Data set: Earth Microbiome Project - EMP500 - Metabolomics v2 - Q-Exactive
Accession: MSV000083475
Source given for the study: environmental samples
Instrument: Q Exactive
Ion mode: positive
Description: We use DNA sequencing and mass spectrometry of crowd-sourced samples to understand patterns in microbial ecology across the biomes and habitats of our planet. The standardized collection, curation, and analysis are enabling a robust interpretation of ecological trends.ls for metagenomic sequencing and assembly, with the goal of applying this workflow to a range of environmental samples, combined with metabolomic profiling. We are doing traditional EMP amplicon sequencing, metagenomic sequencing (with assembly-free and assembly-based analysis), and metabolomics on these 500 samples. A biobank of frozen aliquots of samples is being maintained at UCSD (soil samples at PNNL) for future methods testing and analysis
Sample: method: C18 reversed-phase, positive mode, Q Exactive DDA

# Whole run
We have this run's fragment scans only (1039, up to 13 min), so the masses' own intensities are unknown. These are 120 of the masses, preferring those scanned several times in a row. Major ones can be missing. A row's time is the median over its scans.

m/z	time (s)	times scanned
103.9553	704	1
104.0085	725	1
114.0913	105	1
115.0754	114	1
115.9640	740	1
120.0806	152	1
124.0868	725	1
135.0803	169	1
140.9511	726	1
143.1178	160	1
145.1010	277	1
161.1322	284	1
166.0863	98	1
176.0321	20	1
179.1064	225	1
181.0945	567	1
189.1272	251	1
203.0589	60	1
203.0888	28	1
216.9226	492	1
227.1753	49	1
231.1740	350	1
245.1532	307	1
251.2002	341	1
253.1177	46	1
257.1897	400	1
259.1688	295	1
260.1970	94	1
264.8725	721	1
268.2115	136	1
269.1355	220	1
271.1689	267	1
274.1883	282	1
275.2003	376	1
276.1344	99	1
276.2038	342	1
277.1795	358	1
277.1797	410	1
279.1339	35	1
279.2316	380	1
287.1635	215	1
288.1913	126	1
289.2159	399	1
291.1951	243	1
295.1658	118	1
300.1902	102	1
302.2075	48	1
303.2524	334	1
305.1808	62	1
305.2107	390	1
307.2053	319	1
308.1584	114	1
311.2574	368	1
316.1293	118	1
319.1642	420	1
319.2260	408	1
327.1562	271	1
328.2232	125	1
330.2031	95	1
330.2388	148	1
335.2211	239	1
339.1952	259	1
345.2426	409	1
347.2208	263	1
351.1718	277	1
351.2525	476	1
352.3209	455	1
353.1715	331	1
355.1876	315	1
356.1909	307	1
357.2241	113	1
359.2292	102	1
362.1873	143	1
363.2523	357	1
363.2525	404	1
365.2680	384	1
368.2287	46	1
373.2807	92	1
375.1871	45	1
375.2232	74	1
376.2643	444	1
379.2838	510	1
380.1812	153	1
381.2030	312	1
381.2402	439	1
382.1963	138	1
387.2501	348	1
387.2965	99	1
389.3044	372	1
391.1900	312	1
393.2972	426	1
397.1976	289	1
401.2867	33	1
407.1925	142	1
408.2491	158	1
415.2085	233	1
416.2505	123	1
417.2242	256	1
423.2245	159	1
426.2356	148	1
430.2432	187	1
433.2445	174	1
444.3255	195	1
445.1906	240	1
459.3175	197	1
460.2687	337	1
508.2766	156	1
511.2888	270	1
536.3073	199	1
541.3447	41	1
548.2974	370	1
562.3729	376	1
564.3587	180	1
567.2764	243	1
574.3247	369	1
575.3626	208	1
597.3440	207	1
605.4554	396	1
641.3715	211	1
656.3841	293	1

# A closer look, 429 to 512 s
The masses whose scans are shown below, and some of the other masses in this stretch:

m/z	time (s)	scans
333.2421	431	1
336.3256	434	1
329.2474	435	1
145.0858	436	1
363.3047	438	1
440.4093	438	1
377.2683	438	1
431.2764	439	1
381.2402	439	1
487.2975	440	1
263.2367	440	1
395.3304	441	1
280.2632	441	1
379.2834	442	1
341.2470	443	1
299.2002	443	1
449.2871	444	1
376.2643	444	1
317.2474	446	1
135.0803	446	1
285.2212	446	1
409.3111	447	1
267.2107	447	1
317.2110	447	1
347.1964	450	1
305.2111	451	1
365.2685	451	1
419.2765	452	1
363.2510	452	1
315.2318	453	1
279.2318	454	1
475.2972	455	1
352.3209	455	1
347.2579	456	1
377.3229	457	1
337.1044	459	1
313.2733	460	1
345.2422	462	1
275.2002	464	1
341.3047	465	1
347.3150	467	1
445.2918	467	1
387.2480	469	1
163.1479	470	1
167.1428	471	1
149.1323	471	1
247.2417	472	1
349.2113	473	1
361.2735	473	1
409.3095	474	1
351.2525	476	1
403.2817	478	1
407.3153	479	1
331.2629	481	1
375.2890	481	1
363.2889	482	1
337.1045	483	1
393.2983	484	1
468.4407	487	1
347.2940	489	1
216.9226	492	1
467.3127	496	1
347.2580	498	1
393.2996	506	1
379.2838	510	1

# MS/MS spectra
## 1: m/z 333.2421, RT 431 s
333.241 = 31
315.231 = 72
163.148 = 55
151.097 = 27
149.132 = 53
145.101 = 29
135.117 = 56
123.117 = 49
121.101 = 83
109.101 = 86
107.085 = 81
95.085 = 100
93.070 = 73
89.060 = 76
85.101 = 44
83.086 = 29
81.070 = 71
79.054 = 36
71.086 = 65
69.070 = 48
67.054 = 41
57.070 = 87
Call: The ion is C21H33O3+. A better scan would help confirm this.
Assigned peaks: 57.070 C4H9+; 67.054 C5H7+; 69.070 C5H9+; 71.086 C5H11+; 79.054 C6H7+; 81.070 C6H9+; 83.086 C6H11+; 85.101 C6H13+; 93.070 C7H9+; 95.085 C7H11+; 107.085 C8H11+; 109.101 C8H13+; 121.101 C9H13+; 123.117 C9H15+; 135.117 C10H15+; 145.101 C11H13+; 149.132 C11H17+; 163.148 C12H19+; 315.231 C21H31O2+ loss of H2O; 333.241 precursor

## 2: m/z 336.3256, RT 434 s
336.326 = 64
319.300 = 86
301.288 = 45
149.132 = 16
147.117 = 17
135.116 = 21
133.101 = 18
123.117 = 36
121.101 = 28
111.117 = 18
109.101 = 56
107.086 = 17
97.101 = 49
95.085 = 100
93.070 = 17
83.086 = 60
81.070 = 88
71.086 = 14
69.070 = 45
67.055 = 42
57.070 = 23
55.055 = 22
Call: A weak lead: FA 22:2 amide, C22H41NO, [M+H]+.
Assigned peaks: 55.055 C4H7+; 57.070 C4H9+; 67.055 C5H7+; 69.070 C5H9+; 71.086 C5H11+; 81.070 C6H9+; 83.086 C6H11+; 93.070 C7H9+; 95.085 C7H11+; 97.101 C7H13+; 107.086 C8H11+; 109.101 C8H13+; 111.117 C8H15+; 121.101 C9H13+; 123.117 C9H15+; 133.101 C10H13+; 135.116 C10H15+; 147.117 C11H15+; 149.132 C11H17+; 301.288 C22H37+ loss of H2O + NH3; 319.300 C22H39O+ loss of NH3; 336.326 precursor

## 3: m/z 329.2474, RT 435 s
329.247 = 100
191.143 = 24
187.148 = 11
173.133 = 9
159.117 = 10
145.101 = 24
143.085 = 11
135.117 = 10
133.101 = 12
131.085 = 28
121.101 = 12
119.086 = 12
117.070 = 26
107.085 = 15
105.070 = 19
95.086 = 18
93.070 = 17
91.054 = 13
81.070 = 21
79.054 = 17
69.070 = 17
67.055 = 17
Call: Likely the lipid FA 22:5;O (C22H34O3, [M+H-H2O]+).
Assigned peaks: 67.055 C5H7+; 69.070 C5H9+; 79.054 C6H7+; 81.070 C6H9+; 91.054 C7H7+; 93.070 C7H9+; 95.086 C7H11+; 105.070 C8H9+; 107.085 C8H11+; 117.070 C9H9+; 119.086 C9H11+; 121.101 C9H13+; 131.085 C10H11+; 133.101 C10H13+; 135.117 C10H15+; 143.085 C11H11+; 145.101 C11H13+; 159.117 C12H15+; 173.133 C13H17+; 187.148 C14H19+; 191.143 C13H19O+; 329.247 precursor

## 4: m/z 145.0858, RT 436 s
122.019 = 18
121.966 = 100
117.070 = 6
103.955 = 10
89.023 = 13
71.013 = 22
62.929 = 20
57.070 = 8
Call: Ion C7H13O3+, likely [M+H]+ of C7H12O3; structure open. Much of the strong signal is not assigned to this ion.

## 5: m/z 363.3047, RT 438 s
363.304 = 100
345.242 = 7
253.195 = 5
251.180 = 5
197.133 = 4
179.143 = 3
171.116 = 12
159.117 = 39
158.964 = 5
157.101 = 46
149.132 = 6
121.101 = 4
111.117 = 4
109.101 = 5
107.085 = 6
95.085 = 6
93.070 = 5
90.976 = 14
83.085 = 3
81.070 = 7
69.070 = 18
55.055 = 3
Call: Best ion formula, uncertain: C27H39+.
Assigned peaks: 55.055 C4H7+; 69.070 C5H9+; 81.070 C6H9+; 83.085 C6H11+; 93.070 C7H9+; 95.085 C7H11+; 107.085 C8H11+; 109.101 C8H13+; 111.117 C8H15+; 121.101 C9H13+; 149.132 C11H17+; 157.101 C12H13+; 159.117 C12H15+; 171.116 C13H15+; 197.133 C15H17+; 251.180 C19H23+; 253.195 C19H25+; 363.304 precursor

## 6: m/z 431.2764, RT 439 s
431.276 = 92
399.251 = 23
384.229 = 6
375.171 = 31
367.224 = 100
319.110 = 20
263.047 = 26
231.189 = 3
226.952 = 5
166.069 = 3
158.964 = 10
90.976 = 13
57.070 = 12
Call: Best ion formula, uncertain: C24H40NaO5+. A better scan would help confirm this.
Assigned peaks: 57.070 C4H9+; 399.251 C23H36NaO4+ loss of CH4O; 431.276 precursor

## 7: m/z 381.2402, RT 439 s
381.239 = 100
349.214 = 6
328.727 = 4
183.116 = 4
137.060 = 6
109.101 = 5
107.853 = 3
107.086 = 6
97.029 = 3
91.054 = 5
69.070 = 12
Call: Best ion formula, uncertain: C23H34NaO3+. This ion alone may not settle the call.
Assigned peaks: 69.070 C5H9+; 91.054 C7H7+; 97.029 C5H5O2+; 107.086 C8H11+; 109.101 C8H13+; 137.060 C8H9O2+; 183.116 C14H15+; 349.214 C22H30NaO2+ loss of CH4O; 381.239 precursor

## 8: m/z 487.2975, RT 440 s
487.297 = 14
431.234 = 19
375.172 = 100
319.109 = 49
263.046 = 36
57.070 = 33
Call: Tentatively CC(C)(C)c1cc2c(c(C(C)(C)C)c1)OP(=O)(O)Oc1c(cc(C(C)(C)C)cc1C(C)(C)C)C2 (C29H43O4P, [M+H]+). Class: Organic phosphoric acids and derivatives.
Chance of each structure for C29H43O4P [M+H]+: CC(C)(C)c1cc2c(c(C(C)(C)C)c1)OP(=O)(O)Oc1c(cc(C(C)(C)C)cc1C(C)(C)C)C2 0.54; CC(C)(C)c1ccc2c(C(C)(C)C)c1Cc1c(C(C)(C)C)ccc(c1C(C)(C)C)OP(=O)(O)O2 0.04; COP1(=O)Oc2c(cc(C(C)(C)C)cc2C(C)(C)C)-c2cc(C(C)(C)C)cc(C(C)(C)C)c2O1 0.04; CC(C)(C)c1cc2c(c(C(C)(C)C)c1)Cc1c(cc(C(C)(C)C)cc1C(C)(C)C)OP(=O)(O)O2 0.04; not listed 0.34
Assigned peaks: 57.070 C4H9+; 263.046 C13H12O4P+; 319.109 C17H20O4P+; 375.172 C21H28O4P+; 431.234 C25H36O4P+ loss of C4H8; 487.297 precursor

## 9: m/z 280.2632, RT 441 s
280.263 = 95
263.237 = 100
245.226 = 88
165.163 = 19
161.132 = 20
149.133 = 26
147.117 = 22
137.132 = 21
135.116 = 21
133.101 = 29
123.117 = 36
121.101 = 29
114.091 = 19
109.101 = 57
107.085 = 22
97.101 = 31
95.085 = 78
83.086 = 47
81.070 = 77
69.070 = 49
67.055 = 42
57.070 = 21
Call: A weak lead: FA 18:2 amide, C18H33NO, [M+H]+.
Assigned peaks: 57.070 C4H9+; 67.055 C5H7+; 69.070 C5H9+; 81.070 C6H9+; 83.086 C6H11+; 95.085 C7H11+; 97.101 C7H13+; 107.085 C8H11+; 109.101 C8H13+; 114.091 C6H12NO+; 121.101 C9H13+; 123.117 C9H15+; 133.101 C10H13+; 135.116 C10H15+; 137.132 C10H17+; 147.117 C11H15+; 149.133 C11H17+; 165.163 C12H21+; 245.226 C18H29+ loss of H2O + NH3; 263.237 C18H31O+ loss of NH3; 280.263 precursor

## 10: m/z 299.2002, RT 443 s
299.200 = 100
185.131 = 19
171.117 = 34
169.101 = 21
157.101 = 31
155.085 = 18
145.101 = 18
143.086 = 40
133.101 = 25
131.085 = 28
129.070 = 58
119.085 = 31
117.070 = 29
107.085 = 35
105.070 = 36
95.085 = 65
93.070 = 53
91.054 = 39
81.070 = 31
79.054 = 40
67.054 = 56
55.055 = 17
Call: The ion is C20H27O2+.
Assigned peaks: 55.055 C4H7+; 67.054 C5H7+; 79.054 C6H7+; 81.070 C6H9+; 91.054 C7H7+; 93.070 C7H9+; 95.085 C7H11+; 105.070 C8H9+; 107.085 C8H11+; 117.070 C9H9+; 119.085 C9H11+; 129.070 C10H9+; 131.085 C10H11+; 133.101 C10H13+; 143.086 C11H11+; 145.101 C11H13+; 155.085 C12H11+; 157.101 C12H13+; 169.101 C13H13+; 171.117 C13H15+; 185.131 C14H17+; 299.200 precursor

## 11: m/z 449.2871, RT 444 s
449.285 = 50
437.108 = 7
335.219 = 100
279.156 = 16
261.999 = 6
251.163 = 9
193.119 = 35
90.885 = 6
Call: Best ion formula, uncertain: C24H42NaO6+.
Assigned peaks: 193.119 C10H18NaO2+; 279.156 C14H24NaO4+; 335.219 C18H32NaO4+; 449.285 precursor

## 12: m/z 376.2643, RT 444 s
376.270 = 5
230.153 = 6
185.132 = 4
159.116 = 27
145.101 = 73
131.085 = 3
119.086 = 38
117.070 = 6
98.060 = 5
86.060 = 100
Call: Best ion formula, uncertain: C26H34NO+.
Assigned peaks: 86.060 C4H8NO+; 98.060 C5H8NO+; 117.070 C9H9+; 119.086 C9H11+; 145.101 C11H13+; 159.116 C12H15+; 230.153 C15H20NO+

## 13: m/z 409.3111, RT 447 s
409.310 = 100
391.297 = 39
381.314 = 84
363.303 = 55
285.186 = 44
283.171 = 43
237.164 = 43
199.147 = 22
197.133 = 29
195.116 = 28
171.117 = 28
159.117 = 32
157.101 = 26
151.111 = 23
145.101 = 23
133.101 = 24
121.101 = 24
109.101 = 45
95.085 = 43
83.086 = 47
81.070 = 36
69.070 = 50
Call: Candidate ion formulas, none certain: C28H41O2+, score 0.82. Assuming C28H41O2+: peaks explained: 381.314 C27H41O+, 363.303 C27H39+, 237.164 C18H21+, 199.147 C15H19+, 197.133 C15H17+, 195.116 C15H15+, 171.117 C13H15+, 159.117 C12H15+, 157.101 C12H13+, 151.111 C10H15O+, 145.101 C11H13+, 133.101 C10H13+, 121.101 C9H13+, 109.101 C8H13+, 95.085 C7H11+, 83.086 C6H11+, 81.070 C6H9+, 69.070 C5H9+.

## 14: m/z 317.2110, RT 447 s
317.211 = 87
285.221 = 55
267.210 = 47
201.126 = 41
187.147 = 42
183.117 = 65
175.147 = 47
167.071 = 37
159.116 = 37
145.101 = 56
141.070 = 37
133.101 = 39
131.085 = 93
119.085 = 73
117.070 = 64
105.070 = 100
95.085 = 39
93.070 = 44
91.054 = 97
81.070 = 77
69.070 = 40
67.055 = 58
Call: Best ion formula, uncertain: C20H29O3+.
Assigned peaks: 67.055 C5H7+; 69.070 C5H9+; 81.070 C6H9+; 91.054 C7H7+; 93.070 C7H9+; 95.085 C7H11+; 105.070 C8H9+; 117.070 C9H9+; 119.085 C9H11+; 131.085 C10H11+; 133.101 C10H13+; 141.070 C11H9+; 145.101 C11H13+; 159.116 C12H15+; 167.071 C9H11O3+; 175.147 C13H19+; 183.117 C14H15+; 187.147 C14H19+; 317.211 precursor

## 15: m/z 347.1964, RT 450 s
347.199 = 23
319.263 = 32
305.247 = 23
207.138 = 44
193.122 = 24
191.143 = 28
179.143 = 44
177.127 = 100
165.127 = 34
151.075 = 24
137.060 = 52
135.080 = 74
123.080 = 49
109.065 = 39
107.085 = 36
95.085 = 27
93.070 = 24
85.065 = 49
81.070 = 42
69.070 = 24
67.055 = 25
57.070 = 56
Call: Small ions: 165.127 C11H17O+, 151.075 C9H11O2+, 137.060 C8H9O2+, 135.080 C9H11O+, 123.080 C8H11O+, 109.065 C7H9O+, 107.085 C8H11+, 95.085 C7H11+, 93.070 C7H9+, 85.065 C5H9O+, 81.070 C6H9+, 69.070 C5H9+, 67.055 C5H7+, 57.070 C4H9+.

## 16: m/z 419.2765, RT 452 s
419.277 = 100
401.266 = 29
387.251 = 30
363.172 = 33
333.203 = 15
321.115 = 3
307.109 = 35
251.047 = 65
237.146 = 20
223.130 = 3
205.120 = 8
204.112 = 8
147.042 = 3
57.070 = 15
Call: Ion C23H40NaO5+, likely [M+Na]+ of C23H40O5; structure open.

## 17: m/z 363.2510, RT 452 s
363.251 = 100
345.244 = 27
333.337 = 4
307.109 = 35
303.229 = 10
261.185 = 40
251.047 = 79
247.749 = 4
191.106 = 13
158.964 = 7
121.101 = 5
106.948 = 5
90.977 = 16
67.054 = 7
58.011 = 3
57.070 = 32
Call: Best ion formula, uncertain: C20H36NaO4+. A better scan would help confirm this.

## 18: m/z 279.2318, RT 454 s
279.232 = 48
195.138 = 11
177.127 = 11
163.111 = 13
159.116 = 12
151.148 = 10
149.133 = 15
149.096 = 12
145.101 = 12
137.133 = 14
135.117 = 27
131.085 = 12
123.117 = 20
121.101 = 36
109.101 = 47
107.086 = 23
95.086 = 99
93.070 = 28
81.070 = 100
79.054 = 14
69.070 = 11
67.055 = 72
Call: The ion is C18H31O2+. Class: Fatty Acyls.
Assigned peaks: 67.055 C5H7+; 69.070 C5H9+; 79.054 C6H7+; 81.070 C6H9+; 93.070 C7H9+; 95.086 C7H11+; 107.086 C8H11+; 109.101 C8H13+; 121.101 C9H13+; 123.117 C9H15+; 131.085 C10H11+; 135.117 C10H15+; 137.133 C10H17+; 145.101 C11H13+; 149.096 C10H13O+; 149.133 C11H17+; 151.148 C11H19+; 163.111 C11H15O+; 177.127 C12H17O+; 195.138 C12H19O2+ loss of C6H12; 279.232 precursor

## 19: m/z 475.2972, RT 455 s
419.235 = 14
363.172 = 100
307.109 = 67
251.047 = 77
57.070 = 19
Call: Tentatively bis(2,4-ditert-butylphenyl) hydrogen phosphate, CC(C)(C)c1ccc(OP(=O)(O)Oc2ccc(C(C)(C)C)cc2C(C)(C)C)c(C(C)(C)C)c1 (C28H43O4P, [M+H]+). Class: Organic phosphoric acids and derivatives.
Chance of each structure for C28H43O4P [M+H]+: bis(2,4-ditert-butylphenyl) hydrogen phosphate, CC(C)(C)c1ccc(OP(=O)(O)Oc2ccc(C(C)(C)C)cc2C(C)(C)C)c(C(C)(C)C)c1 0.59; not listed 0.41
Assigned peaks: 57.070 C4H9+; 251.047 C12H12O4P+; 307.109 C16H20O4P+; 363.172 C20H28O4P+; 419.235 C24H36O4P+ loss of C4H8

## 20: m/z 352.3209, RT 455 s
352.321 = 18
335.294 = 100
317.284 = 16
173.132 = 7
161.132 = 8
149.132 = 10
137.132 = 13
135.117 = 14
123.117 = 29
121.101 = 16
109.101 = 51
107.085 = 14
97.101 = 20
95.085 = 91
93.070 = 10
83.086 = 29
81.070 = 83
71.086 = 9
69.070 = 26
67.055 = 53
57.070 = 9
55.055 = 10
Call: A weak lead: FA 22:3, C22H38O2, [M+NH4]+.
Assigned peaks: 55.055 C4H7+; 57.070 C4H9+; 67.055 C5H7+; 69.070 C5H9+; 71.086 C5H11+; 81.070 C6H9+; 83.086 C6H11+; 93.070 C7H9+; 95.085 C7H11+; 97.101 C7H13+; 107.085 C8H11+; 109.101 C8H13+; 121.101 C9H13+; 123.117 C9H15+; 135.117 C10H15+; 137.132 C10H17+; 149.132 C11H17+; 161.132 C12H17+; 173.132 C13H17+; 317.284 C22H37O+ loss of H2O + NH3; 335.294 C22H39O2+ loss of NH3; 352.321 precursor

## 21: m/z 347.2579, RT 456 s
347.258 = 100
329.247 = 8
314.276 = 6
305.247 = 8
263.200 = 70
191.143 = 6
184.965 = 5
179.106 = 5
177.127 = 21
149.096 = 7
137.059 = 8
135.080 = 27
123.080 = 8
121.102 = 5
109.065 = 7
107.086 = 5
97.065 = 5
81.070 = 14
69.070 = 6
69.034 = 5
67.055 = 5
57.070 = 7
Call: The ion is C22H35O3+.
Assigned peaks: 57.070 C4H9+; 67.055 C5H7+; 69.034 C4H5O+; 69.070 C5H9+; 81.070 C6H9+; 97.065 C6H9O+; 107.086 C8H11+; 109.065 C7H9O+; 121.102 C9H13+; 123.080 C8H11O+; 135.080 C9H11O+; 137.059 C8H9O2+; 149.096 C10H13O+; 177.127 C12H17O+; 179.106 C11H15O2+; 191.143 C13H19O+; 263.200 C17H27O2+ loss of C5H8O; 305.247 C20H33O2+ loss of C2H2O; 329.247 C22H33O2+ loss of H2O; 347.258 precursor

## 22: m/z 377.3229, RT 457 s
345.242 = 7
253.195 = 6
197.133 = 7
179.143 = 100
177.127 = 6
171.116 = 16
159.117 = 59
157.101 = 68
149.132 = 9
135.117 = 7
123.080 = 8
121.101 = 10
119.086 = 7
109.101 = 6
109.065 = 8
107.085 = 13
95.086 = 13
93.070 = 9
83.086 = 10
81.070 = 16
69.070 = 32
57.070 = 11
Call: Small ions: 171.116 C13H15+, 159.117 C12H15+, 157.101 C12H13+, 149.132 C11H17+, 135.117 C10H15+, 123.080 C8H11O+, 121.101 C9H13+, 119.086 C9H11+, 109.101 C8H13+, 109.065 C7H9O+, 107.085 C8H11+, 95.086 C7H11+, 93.070 C7H9+, 83.086 C6H11+, 81.070 C6H9+, 69.070 C5H9+, 57.070 C4H9+.

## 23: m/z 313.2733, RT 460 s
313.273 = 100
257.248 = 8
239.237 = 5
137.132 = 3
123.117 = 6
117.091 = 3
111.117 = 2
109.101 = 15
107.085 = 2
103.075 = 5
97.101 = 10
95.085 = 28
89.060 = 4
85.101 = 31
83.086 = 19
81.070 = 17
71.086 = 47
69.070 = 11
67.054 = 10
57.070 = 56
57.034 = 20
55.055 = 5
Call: The ion is C19H37O3+. Class: Glycerolipids.
Assigned peaks: 55.055 C4H7+; 57.034 C3H5O+; 57.070 C4H9+; 67.054 C5H7+; 69.070 C5H9+; 71.086 C5H11+; 81.070 C6H9+; 83.086 C6H11+; 85.101 C6H13+; 95.085 C7H11+; 97.101 C7H13+; 103.075 C5H11O2+; 109.101 C8H13+; 117.091 C6H13O2+; 123.117 C9H15+; 137.132 C10H17+; 239.237 C16H31O+ loss of C3H6O2; 257.248 C16H33O2+ loss of C3H4O; 313.273 precursor

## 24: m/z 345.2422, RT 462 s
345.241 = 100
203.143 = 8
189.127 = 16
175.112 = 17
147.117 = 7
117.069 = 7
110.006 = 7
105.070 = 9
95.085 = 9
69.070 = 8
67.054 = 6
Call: The ion is C22H33O3+.
Assigned peaks: 67.054 C5H7+; 69.070 C5H9+; 95.085 C7H11+; 105.070 C8H9+; 117.069 C9H9+; 147.117 C11H15+; 175.112 C12H15O+; 189.127 C13H17O+; 203.143 C14H19O+; 345.241 precursor

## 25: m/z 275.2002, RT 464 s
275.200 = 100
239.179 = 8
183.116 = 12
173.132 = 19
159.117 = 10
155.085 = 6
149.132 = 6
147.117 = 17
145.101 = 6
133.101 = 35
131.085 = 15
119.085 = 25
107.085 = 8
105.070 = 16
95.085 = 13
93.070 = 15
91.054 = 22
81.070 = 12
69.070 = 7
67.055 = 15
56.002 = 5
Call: The ion is C18H27O2+. Class: Fatty Acyls.
Assigned peaks: 67.055 C5H7+; 69.070 C5H9+; 81.070 C6H9+; 91.054 C7H7+; 93.070 C7H9+; 95.085 C7H11+; 105.070 C8H9+; 107.085 C8H11+; 119.085 C9H11+; 131.085 C10H11+; 133.101 C10H13+; 145.101 C11H13+; 147.117 C11H15+; 149.132 C11H17+; 159.117 C12H15+; 173.132 C13H17+; 239.179 C18H23+ loss of 2 H2O; 275.200 precursor

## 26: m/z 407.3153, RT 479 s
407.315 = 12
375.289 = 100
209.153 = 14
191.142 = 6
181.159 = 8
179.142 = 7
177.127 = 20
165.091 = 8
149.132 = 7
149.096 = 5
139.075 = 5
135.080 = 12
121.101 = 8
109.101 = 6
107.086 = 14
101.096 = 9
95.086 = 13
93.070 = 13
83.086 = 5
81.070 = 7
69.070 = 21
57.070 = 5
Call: The ion is C25H43O4+.
Assigned peaks: 57.070 C4H9+; 69.070 C5H9+; 81.070 C6H9+; 83.086 C6H11+; 93.070 C7H9+; 95.086 C7H11+; 101.096 C6H13O+; 107.086 C8H11+; 109.101 C8H13+; 121.101 C9H13+; 135.080 C9H11O+; 139.075 C8H11O2+; 149.096 C10H13O+; 149.132 C11H17+; 165.091 C10H13O2+; 177.127 C12H17O+; 179.142 C12H19O+; 181.159 C12H21O+; 191.142 C13H19O+; 209.153 C13H21O2+; 375.289 C24H39O3+ loss of CH4O; 407.315 precursor

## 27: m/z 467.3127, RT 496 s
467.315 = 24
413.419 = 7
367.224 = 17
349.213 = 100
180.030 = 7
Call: Best ion formula, uncertain: C28H44NaO4+.
Assigned peaks: 349.213 C22H30NaO2+; 367.224 C22H32NaO3+; 467.315 precursor

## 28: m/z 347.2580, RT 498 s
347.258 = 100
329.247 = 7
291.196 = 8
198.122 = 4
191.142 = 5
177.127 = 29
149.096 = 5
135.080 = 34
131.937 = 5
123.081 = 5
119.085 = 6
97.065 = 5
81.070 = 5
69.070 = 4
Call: The ion is C22H35O3+.
Assigned peaks: 69.070 C5H9+; 81.070 C6H9+; 97.065 C6H9O+; 119.085 C9H11+; 123.081 C8H11O+; 135.080 C9H11O+; 149.096 C10H13O+; 177.127 C12H17O+; 291.196 C18H27O3+ loss of C4H8; 329.247 C22H33O2+ loss of H2O; 347.258 precursor

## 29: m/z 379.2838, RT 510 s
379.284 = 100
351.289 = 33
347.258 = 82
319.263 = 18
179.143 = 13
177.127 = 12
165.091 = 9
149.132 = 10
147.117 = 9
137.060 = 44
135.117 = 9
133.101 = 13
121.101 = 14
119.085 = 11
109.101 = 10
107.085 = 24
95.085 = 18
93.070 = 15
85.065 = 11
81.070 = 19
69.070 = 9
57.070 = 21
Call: The ion is C23H39O4+.
Assigned peaks: 57.070 C4H9+; 69.070 C5H9+; 81.070 C6H9+; 85.065 C5H9O+; 93.070 C7H9+; 95.085 C7H11+; 107.085 C8H11+; 109.101 C8H13+; 119.085 C9H11+; 121.101 C9H13+; 133.101 C10H13+; 135.117 C10H15+; 137.060 C8H9O2+; 147.117 C11H15+; 149.132 C11H17+; 165.091 C10H13O2+; 177.127 C12H17O+; 179.143 C12H19O+; 319.263 C21H35O2+ loss of C2H4O2; 347.258 C22H35O3+ loss of CH4O; 351.289 C22H39O3+ loss of CO; 379.284 precursor

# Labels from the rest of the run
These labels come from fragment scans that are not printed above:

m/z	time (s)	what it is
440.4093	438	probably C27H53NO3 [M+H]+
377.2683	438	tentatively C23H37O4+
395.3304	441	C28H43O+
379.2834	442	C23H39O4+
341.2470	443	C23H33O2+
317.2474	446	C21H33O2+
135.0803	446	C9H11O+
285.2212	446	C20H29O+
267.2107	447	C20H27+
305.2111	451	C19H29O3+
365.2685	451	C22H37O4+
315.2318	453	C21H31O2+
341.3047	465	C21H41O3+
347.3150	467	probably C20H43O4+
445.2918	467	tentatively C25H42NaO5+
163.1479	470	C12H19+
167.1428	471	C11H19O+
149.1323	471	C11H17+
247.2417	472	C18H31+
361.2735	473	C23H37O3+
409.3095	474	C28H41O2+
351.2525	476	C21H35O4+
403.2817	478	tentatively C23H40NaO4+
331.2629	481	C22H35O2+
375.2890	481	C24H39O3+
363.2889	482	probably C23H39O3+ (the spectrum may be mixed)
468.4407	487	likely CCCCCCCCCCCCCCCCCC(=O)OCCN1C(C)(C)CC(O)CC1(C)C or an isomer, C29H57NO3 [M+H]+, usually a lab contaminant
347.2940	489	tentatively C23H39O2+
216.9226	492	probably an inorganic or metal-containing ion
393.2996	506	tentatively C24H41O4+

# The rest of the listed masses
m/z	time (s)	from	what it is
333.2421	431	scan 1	probably C21H33O3+
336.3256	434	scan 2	tentatively FA 22:2 amide, C22H41NO [M+H]+, usually a lab contaminant
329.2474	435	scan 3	likely FA 22:5;O, C22H34O3 [M+H-H2O]+
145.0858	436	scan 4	probably C7H12O3 [M+H]+ (the spectrum may be mixed)
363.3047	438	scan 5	tentatively C27H39+
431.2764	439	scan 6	tentatively C24H40NaO5+
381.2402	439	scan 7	tentatively C23H34NaO3+
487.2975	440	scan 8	tentatively CC(C)(C)c1cc2c(c(C(C)(C)C)c1)OP(=O)(O)Oc1c(cc(C(C)(C)C)cc1C(C)(C)C)C2, C29H43O4P [M+H]+, usually a lab contaminant
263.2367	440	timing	probably [M+H-NH3]+ of the molecule that gives 280.2632 (tentatively FA 18:2 amide)
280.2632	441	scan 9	tentatively FA 18:2 amide, C18H33NO [M+H]+
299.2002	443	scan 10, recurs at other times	C20H27O2+ (perhaps background, or a peak's tail)
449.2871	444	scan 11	tentatively C24H42NaO6+
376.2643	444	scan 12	tentatively C26H34NO+
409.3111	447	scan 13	not assigned
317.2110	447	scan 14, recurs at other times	tentatively C20H29O3+ (perhaps background, or a peak's tail)
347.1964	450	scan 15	not assigned
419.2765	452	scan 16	probably C23H40O5 [M+Na]+
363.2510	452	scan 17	tentatively C20H36NaO4+
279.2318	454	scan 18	C18H31O2+
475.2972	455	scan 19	tentatively bis(2,4-ditert-butylphenyl) hydrogen phosphate, C28H43O4P [M+H]+, usually a lab contaminant
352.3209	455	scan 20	tentatively FA 22:3, C22H38O2 [M+NH4]+
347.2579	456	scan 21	C22H35O3+
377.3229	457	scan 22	not assigned
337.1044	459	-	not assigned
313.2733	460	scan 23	C19H37O3+
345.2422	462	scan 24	C22H33O3+
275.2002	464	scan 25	C18H27O2+
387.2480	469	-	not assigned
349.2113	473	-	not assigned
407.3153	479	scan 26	C25H43O4+
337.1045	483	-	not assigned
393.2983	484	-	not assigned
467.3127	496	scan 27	tentatively C28H44NaO4+
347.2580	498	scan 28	C22H35O3+
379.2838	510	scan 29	C23H39O4+

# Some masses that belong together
- At 441 s, 2 masses probably come from one molecule, tentatively FA 18:2 amide (C18H33NO): 280.2632 [M+H]+ and 263.2367 [M+H-NH3]+.